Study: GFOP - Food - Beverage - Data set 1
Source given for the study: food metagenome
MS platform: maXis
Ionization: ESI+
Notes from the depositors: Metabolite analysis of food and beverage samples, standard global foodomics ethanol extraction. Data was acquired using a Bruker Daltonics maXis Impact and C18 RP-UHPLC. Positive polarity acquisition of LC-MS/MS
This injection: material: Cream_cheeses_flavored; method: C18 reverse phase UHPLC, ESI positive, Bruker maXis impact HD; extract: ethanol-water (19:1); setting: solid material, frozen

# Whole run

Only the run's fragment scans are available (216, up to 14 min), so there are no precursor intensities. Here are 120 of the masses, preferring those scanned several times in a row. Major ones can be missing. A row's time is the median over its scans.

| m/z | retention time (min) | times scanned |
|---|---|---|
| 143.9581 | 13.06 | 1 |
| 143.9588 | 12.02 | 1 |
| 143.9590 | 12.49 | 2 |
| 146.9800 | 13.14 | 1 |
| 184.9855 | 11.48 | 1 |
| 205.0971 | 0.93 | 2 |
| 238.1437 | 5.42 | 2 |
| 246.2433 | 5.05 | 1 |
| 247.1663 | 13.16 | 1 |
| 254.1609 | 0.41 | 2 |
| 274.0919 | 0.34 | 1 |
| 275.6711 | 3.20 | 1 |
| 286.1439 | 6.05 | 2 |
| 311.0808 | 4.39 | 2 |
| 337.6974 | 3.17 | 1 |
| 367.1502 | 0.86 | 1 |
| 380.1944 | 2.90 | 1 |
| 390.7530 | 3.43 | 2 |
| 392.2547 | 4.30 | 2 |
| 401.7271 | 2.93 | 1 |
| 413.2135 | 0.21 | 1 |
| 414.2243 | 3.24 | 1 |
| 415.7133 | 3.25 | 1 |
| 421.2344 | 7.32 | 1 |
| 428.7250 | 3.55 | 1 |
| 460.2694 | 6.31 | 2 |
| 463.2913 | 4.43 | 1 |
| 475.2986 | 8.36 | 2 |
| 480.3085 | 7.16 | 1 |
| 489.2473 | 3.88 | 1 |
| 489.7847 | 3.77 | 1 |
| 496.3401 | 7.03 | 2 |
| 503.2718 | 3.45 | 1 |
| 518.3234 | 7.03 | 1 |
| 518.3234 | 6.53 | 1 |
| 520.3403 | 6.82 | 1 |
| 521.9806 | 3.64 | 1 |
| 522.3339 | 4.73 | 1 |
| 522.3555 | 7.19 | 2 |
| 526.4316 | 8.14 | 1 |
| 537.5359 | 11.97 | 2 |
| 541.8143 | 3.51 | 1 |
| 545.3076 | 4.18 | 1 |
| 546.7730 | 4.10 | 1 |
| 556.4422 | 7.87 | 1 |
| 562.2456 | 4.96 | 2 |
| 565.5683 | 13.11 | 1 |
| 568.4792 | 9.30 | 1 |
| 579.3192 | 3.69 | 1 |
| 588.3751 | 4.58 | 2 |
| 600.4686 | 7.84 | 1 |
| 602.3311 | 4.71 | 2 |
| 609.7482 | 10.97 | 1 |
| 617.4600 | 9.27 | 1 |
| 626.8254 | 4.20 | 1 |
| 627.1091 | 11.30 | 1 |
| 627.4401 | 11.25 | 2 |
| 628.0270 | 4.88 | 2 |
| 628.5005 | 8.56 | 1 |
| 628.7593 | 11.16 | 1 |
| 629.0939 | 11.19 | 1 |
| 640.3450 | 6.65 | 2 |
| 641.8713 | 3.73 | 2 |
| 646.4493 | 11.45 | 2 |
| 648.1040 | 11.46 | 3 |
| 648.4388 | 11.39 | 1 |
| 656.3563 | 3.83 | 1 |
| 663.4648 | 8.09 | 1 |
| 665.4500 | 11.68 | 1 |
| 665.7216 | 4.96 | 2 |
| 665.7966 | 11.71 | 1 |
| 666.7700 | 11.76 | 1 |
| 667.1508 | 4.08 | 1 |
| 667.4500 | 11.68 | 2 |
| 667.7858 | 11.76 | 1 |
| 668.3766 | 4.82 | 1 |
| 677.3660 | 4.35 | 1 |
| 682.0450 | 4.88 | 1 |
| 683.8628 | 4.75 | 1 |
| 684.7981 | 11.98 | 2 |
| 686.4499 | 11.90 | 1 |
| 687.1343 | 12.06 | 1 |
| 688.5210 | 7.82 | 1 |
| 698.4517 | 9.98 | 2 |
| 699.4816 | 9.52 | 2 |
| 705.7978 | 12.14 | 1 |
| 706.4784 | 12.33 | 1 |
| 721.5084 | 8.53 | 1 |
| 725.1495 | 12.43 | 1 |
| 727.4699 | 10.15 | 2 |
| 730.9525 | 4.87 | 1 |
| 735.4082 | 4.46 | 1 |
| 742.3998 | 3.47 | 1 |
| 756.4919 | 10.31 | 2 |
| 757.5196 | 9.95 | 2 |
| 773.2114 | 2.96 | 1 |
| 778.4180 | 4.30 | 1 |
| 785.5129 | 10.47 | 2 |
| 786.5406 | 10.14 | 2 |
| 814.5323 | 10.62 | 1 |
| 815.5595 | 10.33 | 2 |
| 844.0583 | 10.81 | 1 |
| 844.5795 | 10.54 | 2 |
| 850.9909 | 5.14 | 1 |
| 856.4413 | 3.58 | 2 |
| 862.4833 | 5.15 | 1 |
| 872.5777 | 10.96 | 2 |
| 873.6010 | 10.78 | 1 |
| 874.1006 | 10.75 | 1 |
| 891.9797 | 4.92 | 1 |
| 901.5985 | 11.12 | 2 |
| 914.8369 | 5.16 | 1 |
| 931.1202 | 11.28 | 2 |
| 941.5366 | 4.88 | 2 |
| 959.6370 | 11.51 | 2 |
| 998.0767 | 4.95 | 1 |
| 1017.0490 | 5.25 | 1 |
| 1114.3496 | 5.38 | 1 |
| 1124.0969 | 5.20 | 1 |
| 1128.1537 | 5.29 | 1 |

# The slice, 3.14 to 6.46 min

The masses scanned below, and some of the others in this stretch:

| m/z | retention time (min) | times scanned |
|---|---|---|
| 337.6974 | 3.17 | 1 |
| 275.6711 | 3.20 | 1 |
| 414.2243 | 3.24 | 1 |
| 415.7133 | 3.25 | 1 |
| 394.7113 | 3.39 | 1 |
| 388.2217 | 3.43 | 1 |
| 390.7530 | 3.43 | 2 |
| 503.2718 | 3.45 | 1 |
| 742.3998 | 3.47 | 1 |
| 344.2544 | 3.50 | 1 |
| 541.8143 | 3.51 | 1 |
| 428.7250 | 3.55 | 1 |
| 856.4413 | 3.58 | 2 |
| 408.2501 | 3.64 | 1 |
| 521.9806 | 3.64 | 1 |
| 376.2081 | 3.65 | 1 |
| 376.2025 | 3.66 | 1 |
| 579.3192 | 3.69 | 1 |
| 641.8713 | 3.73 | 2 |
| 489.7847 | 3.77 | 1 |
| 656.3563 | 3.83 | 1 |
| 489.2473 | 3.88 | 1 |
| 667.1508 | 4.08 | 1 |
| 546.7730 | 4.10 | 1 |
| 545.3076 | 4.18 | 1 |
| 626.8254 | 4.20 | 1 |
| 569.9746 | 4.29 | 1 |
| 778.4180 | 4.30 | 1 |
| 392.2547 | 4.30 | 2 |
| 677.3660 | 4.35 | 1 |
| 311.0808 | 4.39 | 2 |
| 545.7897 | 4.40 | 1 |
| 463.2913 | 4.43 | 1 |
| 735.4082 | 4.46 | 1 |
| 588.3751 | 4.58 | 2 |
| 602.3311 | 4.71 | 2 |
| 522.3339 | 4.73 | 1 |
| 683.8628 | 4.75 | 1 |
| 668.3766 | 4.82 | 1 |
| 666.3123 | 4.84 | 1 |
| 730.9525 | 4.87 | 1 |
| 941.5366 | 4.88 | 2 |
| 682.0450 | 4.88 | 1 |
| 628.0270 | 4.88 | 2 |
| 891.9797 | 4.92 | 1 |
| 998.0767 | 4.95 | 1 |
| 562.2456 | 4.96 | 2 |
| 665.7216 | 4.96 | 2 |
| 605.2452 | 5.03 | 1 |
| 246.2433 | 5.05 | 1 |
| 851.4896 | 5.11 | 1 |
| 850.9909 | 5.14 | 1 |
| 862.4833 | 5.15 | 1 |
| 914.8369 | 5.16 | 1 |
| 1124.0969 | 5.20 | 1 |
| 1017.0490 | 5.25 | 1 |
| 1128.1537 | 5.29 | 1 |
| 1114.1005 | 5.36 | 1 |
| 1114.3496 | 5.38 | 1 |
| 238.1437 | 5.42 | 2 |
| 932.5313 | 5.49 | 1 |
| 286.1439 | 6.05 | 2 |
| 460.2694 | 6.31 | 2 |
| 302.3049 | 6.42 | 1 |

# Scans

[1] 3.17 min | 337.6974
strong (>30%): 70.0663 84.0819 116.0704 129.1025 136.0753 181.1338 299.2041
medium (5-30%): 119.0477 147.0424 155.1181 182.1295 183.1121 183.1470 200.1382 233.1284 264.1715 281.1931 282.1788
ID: Fragments with one fitting formula: 129.1025 C6H13N2O+, 116.0704 C5H10NO2+.

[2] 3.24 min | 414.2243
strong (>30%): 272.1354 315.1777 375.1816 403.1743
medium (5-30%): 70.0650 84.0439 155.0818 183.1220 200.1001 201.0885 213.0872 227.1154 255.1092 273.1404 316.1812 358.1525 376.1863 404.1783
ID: Fragments with one fitting formula: 155.0818 C7H11N2O2+, 84.0439 C4H6NO+, 70.0650 C4H8N+.

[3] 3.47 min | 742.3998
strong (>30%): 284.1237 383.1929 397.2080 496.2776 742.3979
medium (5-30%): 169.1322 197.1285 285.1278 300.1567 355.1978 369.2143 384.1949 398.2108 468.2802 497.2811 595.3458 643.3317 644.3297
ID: Tentatively CCC(C)C(NC(=O)C(CCC(=O)O)NC(=O)CNC(=O)C1CCCN1C(=O)C(N)C(C)C)C(=O)NC(C(=O)NC(CCC(=O)O)C(=O)O)C(C)C or a related isomer (C33H55N7O12, [M+H]+). Estimated probability 0.62.
Peaks:
- m/z 742.3979 C33H56N7O12+ (precursor)
- m/z 644.3297 C32H46N5O9+
- m/z 496.2776 C23H38N5O7+
- m/z 284.1237 C12H18N3O5+
- m/z 197.1285 C10H17N2O2+

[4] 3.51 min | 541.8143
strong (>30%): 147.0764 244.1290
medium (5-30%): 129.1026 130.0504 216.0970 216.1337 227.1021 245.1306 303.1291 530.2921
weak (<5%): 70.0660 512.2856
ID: Fragments with one fitting formula: 147.0764 C5H11N2O3+, 130.0504 C5H8NO3+, 129.1026 C6H13N2O+.

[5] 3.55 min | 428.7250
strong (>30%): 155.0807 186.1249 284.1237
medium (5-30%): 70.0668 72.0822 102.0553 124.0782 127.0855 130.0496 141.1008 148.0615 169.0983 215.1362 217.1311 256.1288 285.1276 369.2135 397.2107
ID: Fragments with one fitting formula: 130.0496 C5H8NO3+, 102.0553 C4H8NO2+.

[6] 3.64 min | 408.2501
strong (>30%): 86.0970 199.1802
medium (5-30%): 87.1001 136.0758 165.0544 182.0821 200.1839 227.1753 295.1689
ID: Tentatively Ile-Ile-Tyr, CCC(C)C(N)C(=O)NC(C(=O)NC(Cc1ccc(O)cc1)C(=O)O)C(C)CC or a related isomer (C21H33N3O5, [M+H]+). Estimated probability 0.53. Likely class: Polypeptides.
Chance of each structure for C21H33N3O5 [M+H]+:
- Ile-Ile-Tyr, CCC(C)C(N)C(=O)NC(C(=O)NC(Cc1ccc(O)cc1)C(=O)O)C(C)CC: 0.14
- Ile-Leu-Tyr, CCC(C)C(N)C(=O)NC(CC(C)C)C(=O)NC(Cc1ccc(O)cc1)C(=O)O: 0.08
- Leu-Leu-Tyr, CC(C)CC(N)C(=O)NC(CC(C)C)C(=O)NC(Cc1ccc(O)cc1)C(=O)O: 0.06
- Leu-Ile-Tyr, CCC(C)C(NC(=O)C(N)CC(C)C)C(=O)NC(Cc1ccc(O)cc1)C(=O)O: 0.06
- not listed: 0.66
Peaks:
- m/z 295.1689 C20H23O2+
- m/z 227.1753 C12H23N2O2+
- m/z 199.1802 C11H23N2O+
- m/z 182.0821 C9H12NO3+
- m/z 165.0544 C9H9O3+
- m/z 136.0758 C8H10NO+
- m/z 86.0970 C5H12N+

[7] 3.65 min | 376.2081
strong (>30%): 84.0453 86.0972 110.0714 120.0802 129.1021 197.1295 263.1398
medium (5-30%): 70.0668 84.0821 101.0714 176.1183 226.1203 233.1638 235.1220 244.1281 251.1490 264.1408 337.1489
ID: Fragments with one fitting formula: 129.1021 C6H13N2O+, 120.0802 C8H10N+, 110.0714 C5H8N3+, 101.0714 C4H9N2O+, 86.0972 C5H12N+. Tentative formulas, best first: C16H30N3O7+ 0.17.

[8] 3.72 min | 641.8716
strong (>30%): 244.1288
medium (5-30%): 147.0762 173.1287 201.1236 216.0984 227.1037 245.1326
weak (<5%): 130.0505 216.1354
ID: Fragments with one fitting formula: 173.1287 C8H17N2O2+, 147.0762 C5H11N2O3+.

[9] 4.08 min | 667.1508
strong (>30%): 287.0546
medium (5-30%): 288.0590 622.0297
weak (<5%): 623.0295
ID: Ion C29H31O18+, likely [M+H]+ of C29H30O18; structure open. Another ion of the same compound would help confirm this. Estimated probability 0.84.
Peaks:
- m/z 287.0546 C15H11O6+

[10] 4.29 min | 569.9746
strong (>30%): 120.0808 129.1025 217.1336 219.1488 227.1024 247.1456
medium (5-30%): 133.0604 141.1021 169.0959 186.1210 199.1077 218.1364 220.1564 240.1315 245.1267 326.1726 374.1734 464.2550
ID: Fragments with one fitting formula: 141.1021 C7H13N2O+, 129.1025 C6H13N2O+, 120.0808 C8H10N+.

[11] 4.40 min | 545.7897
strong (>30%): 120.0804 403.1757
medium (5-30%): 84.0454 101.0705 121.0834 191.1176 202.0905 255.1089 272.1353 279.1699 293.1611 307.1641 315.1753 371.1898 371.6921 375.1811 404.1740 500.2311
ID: Fragments with one fitting formula: 120.0804 C8H10N+, 101.0705 C4H9N2O+.

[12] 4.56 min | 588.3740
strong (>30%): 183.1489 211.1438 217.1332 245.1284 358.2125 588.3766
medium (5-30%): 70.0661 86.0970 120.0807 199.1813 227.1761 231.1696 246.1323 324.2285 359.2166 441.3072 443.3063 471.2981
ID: Ion C31H50N5O6+, likely [M+H]+ of C31H49N5O6; structure open. Estimated probability 0.99. Likely class: Polypeptides.
Chance of each structure for C31H49N5O6 [M+H]+:
- CCC(C)C(NC(=O)C(NC(=O)C1CCCN1C(=O)C(N)Cc1ccccc1)C(C)CC)C(=O)NC(C(=O)O)C(C)C: 0.15
- CCC(C)C(NC(=O)C1CCCN1C(=O)C(N)Cc1ccccc1)C(=O)NC(CC(C)C)C(=O)NC(C(=O)O)C(C)C: 0.04
- not listed: 0.81
Peaks:
- m/z 588.3766 C31H50N5O6+ (precursor)
- m/z 443.3063 C30H39N2O+
- m/z 441.3072 C22H41N4O5+
- m/z 358.2125 C20H28N3O3+
- m/z 324.2285 C17H30N3O3+
- m/z 245.1284 C14H17N2O2+
- m/z 231.1696 C11H23N2O3+
- m/z 227.1761 C12H23N2O2+
- m/z 217.1332 C13H17N2O+
- m/z 211.1438 C11H19N2O2+
- m/z 199.1813 C11H23N2O+
- m/z 183.1489 C10H19N2O+
- m/z 120.0807 C8H10N+
- m/z 86.0970 C5H12N+
- m/z 70.0661 C4H8N+

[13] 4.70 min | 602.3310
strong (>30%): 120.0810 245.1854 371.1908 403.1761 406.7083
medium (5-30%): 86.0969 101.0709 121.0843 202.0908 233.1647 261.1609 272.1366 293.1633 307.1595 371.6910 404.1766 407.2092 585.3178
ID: Fragments with one fitting formula: 120.0810 C8H10N+, 101.0709 C4H9N2O+, 86.0969 C5H12N+.

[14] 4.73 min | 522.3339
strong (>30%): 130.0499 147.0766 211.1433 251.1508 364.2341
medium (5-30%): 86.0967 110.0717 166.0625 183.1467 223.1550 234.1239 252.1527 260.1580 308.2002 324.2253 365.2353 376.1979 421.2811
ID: Fragments with one fitting formula: 147.0766 C5H11N2O3+, 130.0499 C5H8NO3+, 86.0967 C5H12N+.

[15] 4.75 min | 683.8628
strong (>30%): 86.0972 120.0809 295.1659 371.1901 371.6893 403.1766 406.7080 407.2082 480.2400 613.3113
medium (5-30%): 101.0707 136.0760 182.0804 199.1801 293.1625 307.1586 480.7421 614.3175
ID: Fragments with one fitting formula: 136.0760 C8H10NO+, 120.0809 C8H10N+, 101.0707 C4H9N2O+.

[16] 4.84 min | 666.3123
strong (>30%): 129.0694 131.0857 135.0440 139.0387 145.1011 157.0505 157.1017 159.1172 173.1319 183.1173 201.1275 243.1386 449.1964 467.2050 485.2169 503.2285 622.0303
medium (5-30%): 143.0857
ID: [M+H]+ of C33H47NO13; best candidate, uncertain: Natamycin, CC1CC=CC=CC=CC=CC(OC2OC(C)C(O)C(N)C2O)CC2OC(O)(CC(O)CC3OC3C=CC(=O)O1)CC(O)C2C(=O)O. Estimated probability 0.52.
Chance of each structure for C33H47NO13 [M+H]+:
- Natamycin, CC1CC=CC=CC=CC=CC(OC2OC(C)C(O)C(N)C2O)CC2OC(O)(CC(O)CC3OC3C=CC(=O)O1)CC(O)C2C(=O)O: 0.52
- CC1CC=CC=CC=CC=CC(OC2OC(C)C(O)C(N)C2O)CC(O)C(C(=O)O)C(O)CC(=O)CC(O)CC2OC2C=CC(=O)O1: 0.23
- CC1CC=CC=CC=CC=CC(OC2OC(C)C(N)C(O)C2O)CC2OC(O)(CC(O)CC3OC3C=CC(=O)O1)CC(O)C2C(=O)O: 0.13
- not listed: 0.12
Peaks:
- m/z 503.2285 C27H35O9+
- m/z 485.2169 C27H33O8+
- m/z 243.1386 C16H19O2+
- m/z 201.1275 C14H17O+
- m/z 183.1173 C14H15+
- m/z 173.1319 C13H17+
- m/z 159.1172 C12H15+
- m/z 157.1017 C12H13+
- m/z 145.1011 C11H13+
- m/z 143.0857 C11H11+
- m/z 139.0387 C7H7O3+
- m/z 135.0440 C8H7O2+
- m/z 131.0857 C10H11+
- m/z 129.0694 C10H9+

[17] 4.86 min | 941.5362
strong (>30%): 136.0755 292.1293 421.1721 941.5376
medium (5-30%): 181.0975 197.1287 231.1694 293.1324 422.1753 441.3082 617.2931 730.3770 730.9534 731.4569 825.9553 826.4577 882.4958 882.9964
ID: Fragments with one fitting formula: 136.0755 C8H10NO+.

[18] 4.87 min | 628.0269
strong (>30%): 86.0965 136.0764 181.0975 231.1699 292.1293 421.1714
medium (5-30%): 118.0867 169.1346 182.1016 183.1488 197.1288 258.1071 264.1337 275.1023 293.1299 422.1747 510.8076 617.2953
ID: Fragments with one fitting formula: 136.0764 C8H10NO+, 118.0867 C5H12NO2+, 86.0965 C5H12N+.

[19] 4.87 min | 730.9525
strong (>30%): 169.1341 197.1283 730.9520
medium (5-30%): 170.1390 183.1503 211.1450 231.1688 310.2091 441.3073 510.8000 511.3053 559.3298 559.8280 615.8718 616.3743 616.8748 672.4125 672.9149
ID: Fragments with one fitting formula: 169.1341 C9H17N2O+.

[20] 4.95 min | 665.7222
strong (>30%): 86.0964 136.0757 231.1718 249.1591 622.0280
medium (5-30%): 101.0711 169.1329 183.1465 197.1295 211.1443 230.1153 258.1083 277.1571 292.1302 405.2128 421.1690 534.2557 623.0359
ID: Fragments with one fitting formula: 136.0757 C8H10NO+, 101.0711 C4H9N2O+, 86.0964 C5H12N+.

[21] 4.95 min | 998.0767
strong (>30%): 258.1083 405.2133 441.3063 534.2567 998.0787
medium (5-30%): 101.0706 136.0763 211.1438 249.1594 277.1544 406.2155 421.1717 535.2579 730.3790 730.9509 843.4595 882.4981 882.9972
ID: Fragments with one fitting formula: 136.0763 C8H10NO+, 101.0706 C4H9N2O+.

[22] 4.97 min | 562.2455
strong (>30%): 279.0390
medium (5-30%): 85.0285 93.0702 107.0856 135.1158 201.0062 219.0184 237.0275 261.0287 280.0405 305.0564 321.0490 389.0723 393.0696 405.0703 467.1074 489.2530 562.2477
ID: Fragments with one fitting formula: 107.0856 C8H11+, 93.0702 C7H9+, 85.0285 C4H5O2+.

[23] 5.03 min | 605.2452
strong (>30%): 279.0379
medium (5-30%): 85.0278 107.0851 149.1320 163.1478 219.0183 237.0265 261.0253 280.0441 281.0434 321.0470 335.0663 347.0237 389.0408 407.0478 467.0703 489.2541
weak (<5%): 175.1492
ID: Fragments with one fitting formula: 163.1478 C12H19+, 149.1320 C11H17+, 107.0851 C8H11+, 85.0278 C4H5O2+.

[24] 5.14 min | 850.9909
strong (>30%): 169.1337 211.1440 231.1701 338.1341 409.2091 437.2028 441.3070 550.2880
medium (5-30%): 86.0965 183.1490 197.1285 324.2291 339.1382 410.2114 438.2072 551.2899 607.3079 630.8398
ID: Fragments with one fitting formula: 169.1337 C9H17N2O+, 86.0965 C5H12N+.

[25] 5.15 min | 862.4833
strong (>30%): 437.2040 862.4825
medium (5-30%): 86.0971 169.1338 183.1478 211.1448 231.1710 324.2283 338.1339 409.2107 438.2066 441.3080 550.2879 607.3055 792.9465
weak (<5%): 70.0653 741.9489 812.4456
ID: Fragments with one fitting formula: 169.1338 C9H17N2O+, 86.0971 C5H12N+, 70.0653 C4H8N+.

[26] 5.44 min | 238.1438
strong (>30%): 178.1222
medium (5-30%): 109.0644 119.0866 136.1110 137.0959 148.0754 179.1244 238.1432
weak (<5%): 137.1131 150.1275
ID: Ion C13H20NO3+, likely [M+H]+ of C13H19NO3; structure open. Estimated probability 0.88.
Peaks:
- m/z 238.1432 C13H20NO3+ (precursor)
- m/z 178.1222 C11H16NO+
- m/z 150.1275 C10H16N+
- m/z 148.0754 C9H10NO+
- m/z 137.0959 C9H13O+
- m/z 109.0644 C7H9O+

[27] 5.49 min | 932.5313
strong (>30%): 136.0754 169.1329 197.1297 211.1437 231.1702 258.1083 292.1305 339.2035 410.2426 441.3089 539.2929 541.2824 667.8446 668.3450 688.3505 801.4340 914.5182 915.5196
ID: Mass differences fit H2O to 914.5182.

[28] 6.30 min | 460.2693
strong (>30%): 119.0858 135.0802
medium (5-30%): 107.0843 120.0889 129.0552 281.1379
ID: Fragments with one fitting formula: 129.0552 C6H9O3+, 119.0858 C9H11+. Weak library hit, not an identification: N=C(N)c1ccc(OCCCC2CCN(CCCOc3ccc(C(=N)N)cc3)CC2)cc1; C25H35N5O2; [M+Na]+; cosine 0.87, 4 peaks.

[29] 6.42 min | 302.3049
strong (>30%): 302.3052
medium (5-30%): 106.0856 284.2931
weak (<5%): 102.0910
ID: Ion formula C18H40NO2+; adduct and structure open.

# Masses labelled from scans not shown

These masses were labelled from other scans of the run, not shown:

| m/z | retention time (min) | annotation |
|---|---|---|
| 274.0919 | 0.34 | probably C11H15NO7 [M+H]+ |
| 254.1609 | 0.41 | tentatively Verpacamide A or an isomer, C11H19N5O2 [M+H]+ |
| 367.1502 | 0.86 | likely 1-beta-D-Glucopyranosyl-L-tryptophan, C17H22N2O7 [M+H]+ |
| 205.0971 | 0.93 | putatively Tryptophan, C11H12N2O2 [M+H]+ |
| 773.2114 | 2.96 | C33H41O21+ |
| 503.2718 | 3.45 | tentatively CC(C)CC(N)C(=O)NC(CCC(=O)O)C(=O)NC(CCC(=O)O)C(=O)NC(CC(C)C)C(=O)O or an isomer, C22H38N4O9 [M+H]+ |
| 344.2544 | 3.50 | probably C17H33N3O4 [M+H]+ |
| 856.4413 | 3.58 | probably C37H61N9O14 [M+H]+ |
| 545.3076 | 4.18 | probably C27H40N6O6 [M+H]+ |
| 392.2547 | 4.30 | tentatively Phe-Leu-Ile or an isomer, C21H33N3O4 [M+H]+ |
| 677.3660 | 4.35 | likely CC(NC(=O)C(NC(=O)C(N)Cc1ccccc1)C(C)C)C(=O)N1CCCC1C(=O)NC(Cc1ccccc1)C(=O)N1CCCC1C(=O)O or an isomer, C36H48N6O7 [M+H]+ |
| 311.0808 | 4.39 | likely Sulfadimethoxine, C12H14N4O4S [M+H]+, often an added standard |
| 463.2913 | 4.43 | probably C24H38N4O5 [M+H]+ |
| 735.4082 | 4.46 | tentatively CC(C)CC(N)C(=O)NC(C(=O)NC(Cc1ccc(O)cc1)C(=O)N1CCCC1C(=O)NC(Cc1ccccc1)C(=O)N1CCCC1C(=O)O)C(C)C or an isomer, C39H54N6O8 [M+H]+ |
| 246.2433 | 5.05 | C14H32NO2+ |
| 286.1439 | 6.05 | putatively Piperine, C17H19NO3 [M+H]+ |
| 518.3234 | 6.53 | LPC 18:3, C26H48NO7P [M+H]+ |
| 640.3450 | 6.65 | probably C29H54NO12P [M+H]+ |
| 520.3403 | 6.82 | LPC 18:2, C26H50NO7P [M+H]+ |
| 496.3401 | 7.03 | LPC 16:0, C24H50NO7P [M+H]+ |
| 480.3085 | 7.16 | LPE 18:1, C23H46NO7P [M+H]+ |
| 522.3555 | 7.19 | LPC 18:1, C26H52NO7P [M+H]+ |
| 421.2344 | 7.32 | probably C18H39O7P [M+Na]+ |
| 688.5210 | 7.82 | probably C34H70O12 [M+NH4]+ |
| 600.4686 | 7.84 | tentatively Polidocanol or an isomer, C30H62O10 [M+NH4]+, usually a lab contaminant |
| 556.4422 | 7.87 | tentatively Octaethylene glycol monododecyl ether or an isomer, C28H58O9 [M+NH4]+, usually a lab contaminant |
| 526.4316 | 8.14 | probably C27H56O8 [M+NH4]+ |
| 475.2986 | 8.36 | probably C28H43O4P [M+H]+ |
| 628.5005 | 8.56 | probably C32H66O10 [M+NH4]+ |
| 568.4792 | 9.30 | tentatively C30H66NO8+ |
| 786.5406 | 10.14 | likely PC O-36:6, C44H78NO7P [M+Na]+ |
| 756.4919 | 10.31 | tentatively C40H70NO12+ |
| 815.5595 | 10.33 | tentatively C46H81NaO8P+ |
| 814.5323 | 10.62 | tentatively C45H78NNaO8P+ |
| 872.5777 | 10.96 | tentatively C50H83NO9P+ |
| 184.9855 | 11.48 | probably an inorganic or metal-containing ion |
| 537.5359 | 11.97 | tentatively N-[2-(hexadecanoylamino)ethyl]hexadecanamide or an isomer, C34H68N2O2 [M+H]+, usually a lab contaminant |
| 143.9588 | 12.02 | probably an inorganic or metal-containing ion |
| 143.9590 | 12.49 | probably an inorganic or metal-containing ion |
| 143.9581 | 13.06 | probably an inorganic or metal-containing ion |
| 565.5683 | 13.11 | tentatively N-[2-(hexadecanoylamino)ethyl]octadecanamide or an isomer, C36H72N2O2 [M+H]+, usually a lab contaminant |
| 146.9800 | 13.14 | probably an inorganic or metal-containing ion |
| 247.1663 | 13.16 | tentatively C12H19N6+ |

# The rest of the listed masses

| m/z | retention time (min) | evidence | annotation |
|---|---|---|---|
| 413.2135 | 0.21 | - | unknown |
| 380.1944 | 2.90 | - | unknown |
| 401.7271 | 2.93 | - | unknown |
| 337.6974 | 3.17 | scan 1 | unknown |
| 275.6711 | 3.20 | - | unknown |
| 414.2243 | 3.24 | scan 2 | unknown |
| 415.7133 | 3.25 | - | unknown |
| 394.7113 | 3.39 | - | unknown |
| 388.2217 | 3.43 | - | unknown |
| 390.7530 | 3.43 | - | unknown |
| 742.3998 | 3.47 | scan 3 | tentatively CCC(C)C(NC(=O)C(CCC(=O)O)NC(=O)CNC(=O)C1CCCN1C(=O)C(N)C(C)C)C(=O)NC(C(=O)NC(CCC(=O)O)C(=O)O)C(C)C or an isomer, C33H55N7O12 [M+H]+ |
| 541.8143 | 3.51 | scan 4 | unknown |
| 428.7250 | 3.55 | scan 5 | unknown |
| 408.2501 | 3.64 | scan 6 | tentatively Ile-Ile-Tyr or an isomer, C21H33N3O5 [M+H]+ |
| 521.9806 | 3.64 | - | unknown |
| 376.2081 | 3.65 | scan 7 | unknown |
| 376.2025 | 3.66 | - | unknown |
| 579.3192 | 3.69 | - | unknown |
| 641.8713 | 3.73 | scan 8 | unknown |
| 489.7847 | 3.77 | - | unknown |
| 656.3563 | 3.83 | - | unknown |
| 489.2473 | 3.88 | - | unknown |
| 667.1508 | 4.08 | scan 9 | probably C29H30O18 [M+H]+ |
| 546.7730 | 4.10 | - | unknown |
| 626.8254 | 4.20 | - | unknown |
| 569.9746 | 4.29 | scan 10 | unknown |
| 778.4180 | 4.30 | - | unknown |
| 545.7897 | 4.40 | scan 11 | unknown |
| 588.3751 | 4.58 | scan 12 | probably C31H49N5O6 [M+H]+ |
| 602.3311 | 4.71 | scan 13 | unknown |
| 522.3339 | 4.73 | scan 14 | unknown |
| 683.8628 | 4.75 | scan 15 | unknown |
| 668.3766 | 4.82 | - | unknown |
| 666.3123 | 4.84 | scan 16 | tentatively Natamycin, C33H47NO13 [M+H]+ |
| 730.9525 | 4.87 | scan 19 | unknown |
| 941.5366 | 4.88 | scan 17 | unknown |
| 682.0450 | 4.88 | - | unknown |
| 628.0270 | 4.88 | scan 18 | unknown |
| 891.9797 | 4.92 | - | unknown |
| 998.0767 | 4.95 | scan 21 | unknown |
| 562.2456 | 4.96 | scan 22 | unknown |
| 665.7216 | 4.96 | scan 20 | unknown |
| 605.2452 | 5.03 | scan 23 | unknown |
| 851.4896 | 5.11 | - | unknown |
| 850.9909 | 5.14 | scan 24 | unknown |
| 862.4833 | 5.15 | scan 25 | unknown |
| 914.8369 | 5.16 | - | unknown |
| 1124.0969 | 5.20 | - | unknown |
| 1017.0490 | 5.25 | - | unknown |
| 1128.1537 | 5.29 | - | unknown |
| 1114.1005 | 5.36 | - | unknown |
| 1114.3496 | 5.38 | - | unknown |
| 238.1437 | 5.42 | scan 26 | probably C13H19NO3 [M+H]+ |
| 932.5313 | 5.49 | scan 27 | unknown |
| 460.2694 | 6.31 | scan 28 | unknown |
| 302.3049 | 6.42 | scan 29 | probably C18H40NO2+ |
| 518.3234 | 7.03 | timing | probably [M+Na]+ of the molecule that gives 496.3401 (LPC 16:0) |
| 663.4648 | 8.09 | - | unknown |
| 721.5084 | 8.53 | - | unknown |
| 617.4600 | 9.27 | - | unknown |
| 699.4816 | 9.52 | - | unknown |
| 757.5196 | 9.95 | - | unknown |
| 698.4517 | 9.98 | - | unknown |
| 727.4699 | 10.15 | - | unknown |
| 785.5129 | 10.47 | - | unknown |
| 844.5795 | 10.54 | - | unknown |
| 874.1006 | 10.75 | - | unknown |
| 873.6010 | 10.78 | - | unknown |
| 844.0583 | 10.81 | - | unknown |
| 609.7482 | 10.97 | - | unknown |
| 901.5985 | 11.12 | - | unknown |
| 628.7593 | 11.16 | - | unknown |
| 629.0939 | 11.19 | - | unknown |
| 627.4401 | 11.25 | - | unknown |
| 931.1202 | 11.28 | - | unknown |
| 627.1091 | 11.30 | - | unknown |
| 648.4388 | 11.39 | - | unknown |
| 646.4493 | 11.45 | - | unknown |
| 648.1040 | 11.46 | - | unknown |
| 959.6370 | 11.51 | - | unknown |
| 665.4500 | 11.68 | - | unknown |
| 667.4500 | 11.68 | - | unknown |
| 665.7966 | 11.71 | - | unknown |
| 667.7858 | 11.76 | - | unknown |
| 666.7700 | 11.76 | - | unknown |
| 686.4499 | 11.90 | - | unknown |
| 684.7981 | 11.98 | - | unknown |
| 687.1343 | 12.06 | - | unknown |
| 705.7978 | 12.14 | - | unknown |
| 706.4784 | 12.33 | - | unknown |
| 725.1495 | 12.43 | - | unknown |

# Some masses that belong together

- At 7.03 min, 2 masses probably come from one molecule, LPC 16:0 (C24H50NO7P): 496.3401 [M+H]+ and 518.3234 [M+Na]+.